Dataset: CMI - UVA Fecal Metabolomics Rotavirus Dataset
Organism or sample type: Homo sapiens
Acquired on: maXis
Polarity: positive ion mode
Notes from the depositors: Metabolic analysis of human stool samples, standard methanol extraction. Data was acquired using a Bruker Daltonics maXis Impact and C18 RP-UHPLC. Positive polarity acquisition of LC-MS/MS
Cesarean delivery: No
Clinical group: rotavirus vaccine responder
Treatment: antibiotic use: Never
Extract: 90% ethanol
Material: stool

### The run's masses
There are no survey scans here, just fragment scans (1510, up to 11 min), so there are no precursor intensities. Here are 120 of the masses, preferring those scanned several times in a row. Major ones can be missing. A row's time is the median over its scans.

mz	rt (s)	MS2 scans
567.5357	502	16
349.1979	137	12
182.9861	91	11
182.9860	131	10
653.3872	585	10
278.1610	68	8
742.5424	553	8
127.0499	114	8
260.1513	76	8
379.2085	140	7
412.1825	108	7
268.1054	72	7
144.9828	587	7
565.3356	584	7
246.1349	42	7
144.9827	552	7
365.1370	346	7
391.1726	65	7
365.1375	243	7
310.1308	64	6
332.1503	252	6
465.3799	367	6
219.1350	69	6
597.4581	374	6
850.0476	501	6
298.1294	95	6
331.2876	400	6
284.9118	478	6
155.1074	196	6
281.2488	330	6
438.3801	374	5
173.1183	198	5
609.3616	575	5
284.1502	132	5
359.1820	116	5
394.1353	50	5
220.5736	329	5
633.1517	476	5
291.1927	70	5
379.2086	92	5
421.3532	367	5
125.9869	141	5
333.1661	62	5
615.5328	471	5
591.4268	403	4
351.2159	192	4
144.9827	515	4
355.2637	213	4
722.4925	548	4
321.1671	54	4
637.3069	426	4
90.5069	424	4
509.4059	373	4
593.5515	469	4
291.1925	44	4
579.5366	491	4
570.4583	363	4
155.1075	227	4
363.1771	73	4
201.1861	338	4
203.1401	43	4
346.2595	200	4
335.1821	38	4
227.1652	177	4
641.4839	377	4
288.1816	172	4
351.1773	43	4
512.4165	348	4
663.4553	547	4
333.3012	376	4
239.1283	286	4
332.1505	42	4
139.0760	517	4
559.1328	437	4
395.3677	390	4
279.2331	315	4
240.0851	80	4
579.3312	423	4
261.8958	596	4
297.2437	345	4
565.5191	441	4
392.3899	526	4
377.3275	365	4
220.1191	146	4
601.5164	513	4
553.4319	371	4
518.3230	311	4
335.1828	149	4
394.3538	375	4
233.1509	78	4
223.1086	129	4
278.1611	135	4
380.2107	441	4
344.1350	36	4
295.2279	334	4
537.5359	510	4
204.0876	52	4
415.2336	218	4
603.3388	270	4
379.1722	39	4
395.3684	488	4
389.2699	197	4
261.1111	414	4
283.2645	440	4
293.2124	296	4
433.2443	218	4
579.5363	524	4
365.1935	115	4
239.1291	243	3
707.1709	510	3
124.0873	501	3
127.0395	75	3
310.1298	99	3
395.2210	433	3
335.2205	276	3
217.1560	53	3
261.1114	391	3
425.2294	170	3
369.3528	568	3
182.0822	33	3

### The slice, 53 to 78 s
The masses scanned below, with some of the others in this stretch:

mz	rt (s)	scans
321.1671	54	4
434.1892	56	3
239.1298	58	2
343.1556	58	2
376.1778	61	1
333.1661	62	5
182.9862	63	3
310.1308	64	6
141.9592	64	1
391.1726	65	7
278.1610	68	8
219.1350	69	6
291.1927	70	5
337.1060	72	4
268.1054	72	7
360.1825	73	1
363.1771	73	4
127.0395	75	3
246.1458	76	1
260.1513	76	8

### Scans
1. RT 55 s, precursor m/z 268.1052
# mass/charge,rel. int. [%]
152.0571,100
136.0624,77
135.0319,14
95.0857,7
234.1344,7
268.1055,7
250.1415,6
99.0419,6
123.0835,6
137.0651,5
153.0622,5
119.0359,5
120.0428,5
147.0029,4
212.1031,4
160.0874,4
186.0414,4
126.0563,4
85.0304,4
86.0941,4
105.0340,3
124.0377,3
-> Likely Adenosine, Nc1ncnc2c1ncn2C1OC(CO)C(O)C1O or a close isomer (C10H13N5O4, [M+H]+). (p = 0.77).
Peaks:
  m/z 95.0857 C7H11+
  m/z 119.0359 C5H3N4+
  m/z 135.0319 C7H5NO2+•
  m/z 136.0624 C5H6N5+
  m/z 152.0571 C5H6N5O+
  m/z 212.1031 C9H14N3O3+ (loss of CN2O)
  m/z 268.1055 C10H14N5O4+ (precursor)
Structure candidates for C10H13N5O4 [M+H]+, most likely first:
  0.38 Adenosine, Nc1ncnc2c1ncn2C1OC(CO)C(O)C1O
  0.62 none of these

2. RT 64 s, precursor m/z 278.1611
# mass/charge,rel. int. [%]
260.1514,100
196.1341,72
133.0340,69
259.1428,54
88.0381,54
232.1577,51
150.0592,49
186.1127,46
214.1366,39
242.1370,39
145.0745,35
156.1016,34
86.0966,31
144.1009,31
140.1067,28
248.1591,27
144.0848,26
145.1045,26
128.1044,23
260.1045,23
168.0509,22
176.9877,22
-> Likely formula C12H23NO6 ([M+H]+, ion C12H24NO6+).

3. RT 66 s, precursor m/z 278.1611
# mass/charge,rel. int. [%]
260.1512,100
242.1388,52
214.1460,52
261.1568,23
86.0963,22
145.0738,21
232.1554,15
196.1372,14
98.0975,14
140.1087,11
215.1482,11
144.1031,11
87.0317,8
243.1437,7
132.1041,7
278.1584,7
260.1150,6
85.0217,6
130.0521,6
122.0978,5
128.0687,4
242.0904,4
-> Likely formula C12H23NO6 ([M+H]+, ion C12H24NO6+). (p = 0.96).
Peaks:
  m/z 86.0963 C5H12N+
  m/z 98.0975 C6H12N+
  m/z 122.0978 C8H12N+
  m/z 144.1031 C7H14NO2+
  m/z 232.1554 C11H22NO4+ (loss of CH2O2)
  m/z 242.1388 C12H20NO4+ (loss of 2 H2O)
  m/z 260.1512 C12H22NO5+ (loss of H2O)
  m/z 278.1584 C12H24NO6+ (precursor)

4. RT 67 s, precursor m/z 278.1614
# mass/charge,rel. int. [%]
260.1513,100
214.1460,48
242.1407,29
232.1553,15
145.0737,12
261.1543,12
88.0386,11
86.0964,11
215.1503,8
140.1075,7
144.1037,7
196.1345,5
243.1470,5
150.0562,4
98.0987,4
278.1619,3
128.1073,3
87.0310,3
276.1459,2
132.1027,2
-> Likely formula C12H23NO6 ([M+H]+, ion C12H24NO6+). (p = 0.99).
Peaks:
  m/z 86.0964 C5H12N+
  m/z 88.0386 C3H6NO2+
  m/z 140.1075 C8H14NO+
  m/z 150.0562 C8H8NO2+
  m/z 196.1345 C11H18NO2+
  m/z 232.1553 C11H22NO4+ (loss of CH2O2)
  m/z 242.1407 C12H20NO4+ (loss of 2 H2O)
  m/z 260.1513 C12H22NO5+ (loss of H2O)
  m/z 278.1619 C12H24NO6+ (precursor)

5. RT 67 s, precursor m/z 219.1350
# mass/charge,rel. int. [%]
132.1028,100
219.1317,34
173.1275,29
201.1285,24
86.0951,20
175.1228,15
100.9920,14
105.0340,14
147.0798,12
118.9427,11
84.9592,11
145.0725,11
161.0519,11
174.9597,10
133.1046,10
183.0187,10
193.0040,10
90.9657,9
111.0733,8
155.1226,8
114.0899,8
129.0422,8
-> Tentatively Serylleucine, CC(C)CC(NC(=O)C(N)CO)C(=O)O or a related isomer (C9H18N2O4, [M+H]+). (p = 0.58).
Peaks:
  m/z 105.0340 C7H5O+
  m/z 132.1028 C6H14NO2+ (loss of C3H5NO2)
  m/z 173.1275 C8H17N2O2+ (loss of CH2O2)
Structure candidates for C9H18N2O4 [M+H]+, most likely first:
  0.32 Serylleucine, CC(C)CC(NC(=O)C(N)CO)C(=O)O
  0.07 CC(C)CC(NC(=O)C(O)CN)C(=O)O
  0.61 none of these

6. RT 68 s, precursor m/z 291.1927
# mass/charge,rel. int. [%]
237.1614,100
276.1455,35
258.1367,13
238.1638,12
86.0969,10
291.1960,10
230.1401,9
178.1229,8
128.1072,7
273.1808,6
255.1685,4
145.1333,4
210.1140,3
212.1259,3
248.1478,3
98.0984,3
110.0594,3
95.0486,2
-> Likely formula C13H26N2O5 ([M+H]+, ion C13H27N2O5+). A better scan would help confirm this. (p = 0.90).
Peaks:
  m/z 86.0969 C5H12N+
  m/z 128.1072 C7H14NO+
  m/z 178.1229 C11H16NO+
  m/z 230.1401 C11H20NO4+ (loss of C2H7NO)
  m/z 237.1614 C13H21N2O2+ (loss of 3 H2O)
  m/z 273.1808 C13H25N2O4+ (loss of H2O)

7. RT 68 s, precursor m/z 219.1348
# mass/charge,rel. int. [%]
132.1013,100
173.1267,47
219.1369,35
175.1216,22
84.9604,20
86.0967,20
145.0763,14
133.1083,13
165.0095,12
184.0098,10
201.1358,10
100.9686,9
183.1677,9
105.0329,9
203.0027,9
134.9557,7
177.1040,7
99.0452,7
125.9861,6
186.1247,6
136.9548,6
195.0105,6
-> Likely Serylleucine, CC(C)CC(NC(=O)C(N)CO)C(=O)O or a close isomer (C9H18N2O4, [M+H]+). (p = 0.75). Likely class: Carboxylic acids and derivatives.
Peaks:
  m/z 86.0967 C5H12N+
  m/z 99.0452 C5H7O2+
  m/z 105.0329 C7H5O+
  m/z 132.1013 C6H14NO2+ (loss of C3H5NO2)
  m/z 219.1369 C9H19N2O4+ (precursor)
Structure candidates for C9H18N2O4 [M+H]+, most likely first:
  0.43 Serylleucine, CC(C)CC(NC(=O)C(N)CO)C(=O)O
  0.04 CC(C)CC(NC(=O)C(O)CN)C(=O)O
  0.53 none of these

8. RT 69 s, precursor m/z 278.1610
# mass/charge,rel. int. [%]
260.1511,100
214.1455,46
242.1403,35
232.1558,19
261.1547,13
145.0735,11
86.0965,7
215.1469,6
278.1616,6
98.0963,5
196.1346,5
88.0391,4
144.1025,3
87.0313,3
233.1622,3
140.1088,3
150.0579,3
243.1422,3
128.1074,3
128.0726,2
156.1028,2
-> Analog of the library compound (CC(C)CC(NC(C=O)C(O)C(O)C(O)CO)C(=O)O); mass difference -15.9949, -O. Formula C12H23NO6, [M+H]+. The formula is firmer than the structure.
Peaks:
  m/z 86.0965 C5H12N+
  m/z 128.1074 C7H14NO+
  m/z 196.1346 C11H18NO2+
  m/z 214.1455 C11H20NO3+ (loss of CH2O2 + H2O)
  m/z 232.1558 C11H22NO4+ (loss of CH2O2)
  m/z 242.1403 C12H20NO4+ (loss of 2 H2O)
  m/z 260.1511 C12H22NO5+ (loss of H2O)
  m/z 278.1616 C12H24NO6+ (precursor)

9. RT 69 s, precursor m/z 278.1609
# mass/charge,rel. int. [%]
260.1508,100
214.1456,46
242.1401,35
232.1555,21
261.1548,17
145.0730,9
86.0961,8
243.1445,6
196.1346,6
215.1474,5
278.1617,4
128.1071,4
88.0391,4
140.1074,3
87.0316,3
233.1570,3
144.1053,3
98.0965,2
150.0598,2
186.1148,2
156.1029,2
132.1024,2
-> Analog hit: a known compound | CC(C)CC(NC(C=O)C(O)C(O)C(O)CO)C(=O)O | [M+H]+ | delta -15.9949 | -O. Ion C12H24NO6+, neutral C12H23NO6. Treat the relationship as a lead only.
Peaks:
  m/z 86.0961 C5H12N+
  m/z 128.1071 C7H14NO+
  m/z 132.1024 C6H14NO2+
  m/z 140.1074 C8H14NO+
  m/z 196.1346 C11H18NO2+
  m/z 214.1456 C11H20NO3+ (loss of CH2O2 + H2O)
  m/z 232.1555 C11H22NO4+ (loss of CH2O2)
  m/z 242.1401 C12H20NO4+ (loss of 2 H2O)
  m/z 260.1508 C12H22NO5+ (loss of H2O)
  m/z 278.1617 C12H24NO6+ (precursor)

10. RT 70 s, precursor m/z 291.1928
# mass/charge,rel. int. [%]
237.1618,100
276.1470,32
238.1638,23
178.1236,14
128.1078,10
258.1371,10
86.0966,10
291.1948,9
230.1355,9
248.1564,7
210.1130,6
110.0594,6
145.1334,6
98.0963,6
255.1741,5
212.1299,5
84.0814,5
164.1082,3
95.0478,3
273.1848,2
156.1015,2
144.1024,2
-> Likely formula C13H26N2O5 ([M+H]+, ion C13H27N2O5+). (p = 0.93).
Peaks:
  m/z 84.0814 C5H10N+
  m/z 86.0966 C5H12N+
  m/z 98.0963 C6H12N+
  m/z 110.0594 C6H8NO+
  m/z 128.1078 C7H14NO+
  m/z 145.1334 C7H17N2O+
  m/z 178.1236 C11H16NO+
  m/z 210.1130 C11H16NO3+
  m/z 212.1299 C11H18NO3+
  m/z 237.1618 C13H21N2O2+ (loss of 3 H2O)
  m/z 291.1948 C13H27N2O5+ (precursor)

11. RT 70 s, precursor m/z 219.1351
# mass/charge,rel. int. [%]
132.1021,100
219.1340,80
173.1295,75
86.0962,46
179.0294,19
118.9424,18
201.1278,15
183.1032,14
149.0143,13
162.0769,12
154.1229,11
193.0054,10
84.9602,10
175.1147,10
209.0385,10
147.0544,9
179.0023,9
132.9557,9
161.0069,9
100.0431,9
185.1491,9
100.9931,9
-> Likely formula C9H18N2O4 ([M+H]+, ion C9H19N2O4+). (p = 0.86).
Peaks:
  m/z 86.0962 C5H12N+
  m/z 132.1021 C6H14NO2+ (loss of C3H5NO2)
  m/z 162.0769 C6H12NO4+ (loss of C3H7N)
  m/z 173.1295 C8H17N2O2+ (loss of CH2O2)
  m/z 219.1340 C9H19N2O4+ (precursor)
Structure candidates for C9H18N2O4 [M+H]+, most likely first:
  0.22 Serylleucine, CC(C)CC(NC(=O)C(N)CO)C(=O)O
  0.11 Ser-Ile, CCC(C)C(NC(=O)C(N)CO)C(=O)O
  0.07 CC(C)CC(NC(=O)C(O)CN)C(=O)O
  0.60 none of these

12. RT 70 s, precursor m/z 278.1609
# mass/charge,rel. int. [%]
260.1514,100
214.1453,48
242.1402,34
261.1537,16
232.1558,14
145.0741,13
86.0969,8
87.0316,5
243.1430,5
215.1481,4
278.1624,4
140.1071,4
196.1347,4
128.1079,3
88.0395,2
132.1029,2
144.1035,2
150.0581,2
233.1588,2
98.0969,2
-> Likely formula C12H23NO6 ([M+H]+, ion C12H24NO6+). (p = 0.99).
Peaks:
  m/z 86.0969 C5H12N+
  m/z 140.1071 C8H14NO+
  m/z 214.1453 C11H20NO3+ (loss of CH2O2 + H2O)
  m/z 232.1558 C11H22NO4+ (loss of CH2O2)
  m/z 242.1402 C12H20NO4+ (loss of 2 H2O)
  m/z 260.1514 C12H22NO5+ (loss of H2O)
  m/z 278.1624 C12H24NO6+ (precursor)

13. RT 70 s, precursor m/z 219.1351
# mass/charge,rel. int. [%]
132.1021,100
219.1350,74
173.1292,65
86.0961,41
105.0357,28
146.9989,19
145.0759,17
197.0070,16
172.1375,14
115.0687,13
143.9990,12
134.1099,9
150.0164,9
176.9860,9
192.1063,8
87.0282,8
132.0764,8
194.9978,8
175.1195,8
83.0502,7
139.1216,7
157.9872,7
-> Tentatively Serylleucine, CC(C)CC(NC(=O)C(N)CO)C(=O)O or a related isomer (C9H18N2O4, [M+H]+). (p = 0.58).
Peaks:
  m/z 83.0502 C5H7O+
  m/z 86.0961 C5H12N+
  m/z 132.1021 C6H14NO2+ (loss of C3H5NO2)
  m/z 173.1292 C8H17N2O2+ (loss of CH2O2)
  m/z 219.1350 C9H19N2O4+ (precursor)
Structure candidates for C9H18N2O4 [M+H]+, most likely first:
  0.22 Serylleucine, CC(C)CC(NC(=O)C(N)CO)C(=O)O
  0.09 CC(C)CC(NC(=O)C(O)CN)C(=O)O
  0.07 Ser-Ile, CCC(C)C(NC(=O)C(N)CO)C(=O)O
  0.62 none of these

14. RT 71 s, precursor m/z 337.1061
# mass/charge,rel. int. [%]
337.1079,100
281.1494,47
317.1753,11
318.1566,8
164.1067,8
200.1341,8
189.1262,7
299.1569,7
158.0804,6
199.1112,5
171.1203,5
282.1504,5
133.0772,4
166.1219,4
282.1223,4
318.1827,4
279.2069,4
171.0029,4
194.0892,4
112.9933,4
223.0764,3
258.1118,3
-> The ion is C18H18NaO5+. This ion alone may not settle the call.

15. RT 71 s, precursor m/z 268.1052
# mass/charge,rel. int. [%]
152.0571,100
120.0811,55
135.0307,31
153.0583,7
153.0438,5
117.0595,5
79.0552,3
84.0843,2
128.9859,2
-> Tentatively 2'-Deoxyguanosine, N=c1nc(O)c2ncn(C3CC(O)C(CO)O3)c2[nH]1 (C10H13N5O4, [M+H]+). (p = 0.57).
Peaks:
  m/z 120.0811 C8H10N+
  m/z 135.0307 C5H3N4O+
  m/z 152.0571 C5H6N5O+
Structure candidates for C10H13N5O4 [M+H]+, most likely first:
  0.57 2'-Deoxyguanosine, N=c1nc(O)c2ncn(C3CC(O)C(CO)O3)c2[nH]1
  0.04 Nc1nc(=O)c2ncn(C3OC(CO)CC3O)c2[nH]1
  0.39 none of these

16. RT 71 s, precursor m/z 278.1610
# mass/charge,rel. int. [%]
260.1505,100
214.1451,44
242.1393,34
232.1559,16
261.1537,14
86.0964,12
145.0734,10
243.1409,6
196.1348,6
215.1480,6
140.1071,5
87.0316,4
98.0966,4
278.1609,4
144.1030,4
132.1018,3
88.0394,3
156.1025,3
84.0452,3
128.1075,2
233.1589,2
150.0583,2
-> Likely formula C12H23NO6 ([M+H]+, ion C12H24NO6+). (p = 0.99).
Peaks:
  m/z 86.0964 C5H12N+
  m/z 140.1071 C8H14NO+
  m/z 196.1348 C11H18NO2+
  m/z 214.1451 C11H20NO3+ (loss of CH2O2 + H2O)
  m/z 232.1559 C11H22NO4+ (loss of CH2O2)
  m/z 242.1393 C12H20NO4+ (loss of 2 H2O)
  m/z 260.1505 C12H22NO5+ (loss of H2O)
  m/z 278.1609 C12H24NO6+ (precursor)

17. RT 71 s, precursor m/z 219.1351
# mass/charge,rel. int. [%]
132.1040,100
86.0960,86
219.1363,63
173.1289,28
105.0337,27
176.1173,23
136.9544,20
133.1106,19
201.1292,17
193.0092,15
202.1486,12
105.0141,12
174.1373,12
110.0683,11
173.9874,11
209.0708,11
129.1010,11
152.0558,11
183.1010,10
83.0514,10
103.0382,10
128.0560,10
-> The ion is C9H19N2O4+.

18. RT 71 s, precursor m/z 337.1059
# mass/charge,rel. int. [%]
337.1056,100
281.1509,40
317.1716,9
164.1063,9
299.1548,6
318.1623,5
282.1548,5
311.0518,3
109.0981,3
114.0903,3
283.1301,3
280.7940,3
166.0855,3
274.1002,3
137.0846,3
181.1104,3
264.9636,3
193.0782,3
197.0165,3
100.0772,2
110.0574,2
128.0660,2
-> The ion is C18H18NaO5+. This ion alone may not settle the call.

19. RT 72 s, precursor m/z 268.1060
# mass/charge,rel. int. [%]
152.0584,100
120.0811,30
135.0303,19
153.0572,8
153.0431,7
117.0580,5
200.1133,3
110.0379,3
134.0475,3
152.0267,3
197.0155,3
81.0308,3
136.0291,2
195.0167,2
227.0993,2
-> Level 3: C10H13N5O4 | [M+H]+ | 2'-Deoxyguanosine or isomer | Nc1nc(=O)c2ncn(C3CC(O)C(CO)O3)c2[nH]1.
Peaks:
  m/z 135.0303 C5H3N4O+
  m/z 152.0584 C7H8N2O2+•

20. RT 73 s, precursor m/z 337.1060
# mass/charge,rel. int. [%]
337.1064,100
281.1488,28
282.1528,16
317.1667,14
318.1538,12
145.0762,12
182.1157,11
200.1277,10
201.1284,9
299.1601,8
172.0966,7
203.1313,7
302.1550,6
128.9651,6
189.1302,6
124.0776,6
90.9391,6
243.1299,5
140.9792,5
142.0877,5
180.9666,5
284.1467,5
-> The ion is C18H18NaO5+. This ion alone may not settle the call.

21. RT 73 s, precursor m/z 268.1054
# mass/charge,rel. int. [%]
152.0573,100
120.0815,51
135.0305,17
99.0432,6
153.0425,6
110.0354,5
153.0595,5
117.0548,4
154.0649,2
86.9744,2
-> Tentative: 2'-Deoxyguanosine (C10H13N5O4, [M+H]+), Nc1nc(=O)c2ncn(C3CC(O)C(CO)O3)c2[nH]1, or a close isomer.
Peaks:
  m/z 110.0354 C4H4N3O+
  m/z 117.0548 C5H9O3+
  m/z 135.0305 C5H3N4O+
  m/z 152.0573 C5H6N5O+

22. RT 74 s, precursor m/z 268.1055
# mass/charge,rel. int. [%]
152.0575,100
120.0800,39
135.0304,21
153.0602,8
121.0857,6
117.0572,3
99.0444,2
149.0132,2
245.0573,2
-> Formula C10H13N5O4, ion [M+H]+. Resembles 2'-Deoxyguanosine (Nc1nc(=O)c2ncn(C3CC(O)C(CO)O3)c2[nH]1) but not peak for peak; possibly an isomer.
Peaks:
  m/z 135.0304 C5H3N4O+
  m/z 152.0575 C5H6N5O+

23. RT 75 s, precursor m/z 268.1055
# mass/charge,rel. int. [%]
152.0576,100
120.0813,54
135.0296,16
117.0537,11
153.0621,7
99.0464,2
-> Tentatively 2'-Deoxyguanosine, N=c1nc(O)c2ncn(C3CC(O)C(CO)O3)c2[nH]1 (C10H13N5O4, [M+H]+). (p = 0.58).
Peaks:
  m/z 120.0813 C8H10N+
  m/z 135.0296 C5H3N4O+
  m/z 152.0576 C5H6N5O+
Structure candidates for C10H13N5O4 [M+H]+, most likely first:
  0.58 2'-Deoxyguanosine, N=c1nc(O)c2ncn(C3CC(O)C(CO)O3)c2[nH]1
  0.04 Nc1nc(=O)c2ncn(C3OC(CO)CC3O)c2[nH]1
  0.38 none of these

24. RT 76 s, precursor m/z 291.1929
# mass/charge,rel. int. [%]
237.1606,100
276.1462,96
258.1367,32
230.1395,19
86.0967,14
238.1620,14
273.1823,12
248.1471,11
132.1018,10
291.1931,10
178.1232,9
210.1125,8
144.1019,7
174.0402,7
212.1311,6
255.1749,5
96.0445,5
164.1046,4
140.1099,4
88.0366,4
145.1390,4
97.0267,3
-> Likely formula C13H26N2O5 ([M+H]+, ion C13H27N2O5+). A better scan would help confirm this. (p = 0.85).
Peaks:
  m/z 86.0967 C5H12N+
  m/z 96.0445 C5H6NO+
  m/z 132.1018 C6H14NO2+
  m/z 144.1019 C7H14NO2+
  m/z 178.1232 C11H16NO+
  m/z 210.1125 C11H16NO3+
  m/z 230.1395 C11H20NO4+ (loss of C2H7NO)
  m/z 237.1606 C13H21N2O2+ (loss of 3 H2O)
  m/z 273.1823 C13H25N2O4+ (loss of H2O)
  m/z 291.1931 C13H27N2O5+ (precursor)

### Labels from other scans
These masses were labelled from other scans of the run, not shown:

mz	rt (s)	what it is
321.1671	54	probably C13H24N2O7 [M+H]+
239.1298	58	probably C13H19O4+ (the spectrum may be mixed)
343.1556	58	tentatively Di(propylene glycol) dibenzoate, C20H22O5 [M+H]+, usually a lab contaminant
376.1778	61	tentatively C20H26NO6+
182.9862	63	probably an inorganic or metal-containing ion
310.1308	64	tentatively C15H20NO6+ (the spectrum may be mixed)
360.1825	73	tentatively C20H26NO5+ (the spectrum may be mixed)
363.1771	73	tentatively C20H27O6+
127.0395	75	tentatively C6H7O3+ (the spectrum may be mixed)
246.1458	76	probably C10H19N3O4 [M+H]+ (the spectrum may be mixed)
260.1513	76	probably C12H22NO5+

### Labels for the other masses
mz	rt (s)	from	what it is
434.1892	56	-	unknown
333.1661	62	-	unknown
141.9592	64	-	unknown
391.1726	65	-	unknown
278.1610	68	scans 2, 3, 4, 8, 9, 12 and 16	probably C12H23NO6 [M+H]+
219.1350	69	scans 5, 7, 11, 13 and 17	likely Serylleucine or an isomer, C9H18N2O4 [M+H]+
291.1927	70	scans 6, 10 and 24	probably C13H26N2O5 [M+H]+
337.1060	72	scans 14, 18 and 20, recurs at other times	probably C18H18NaO5+ (perhaps background, or a peak's tail)
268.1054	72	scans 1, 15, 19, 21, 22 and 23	likely Adenosine or an isomer, C10H13N5O4 [M+H]+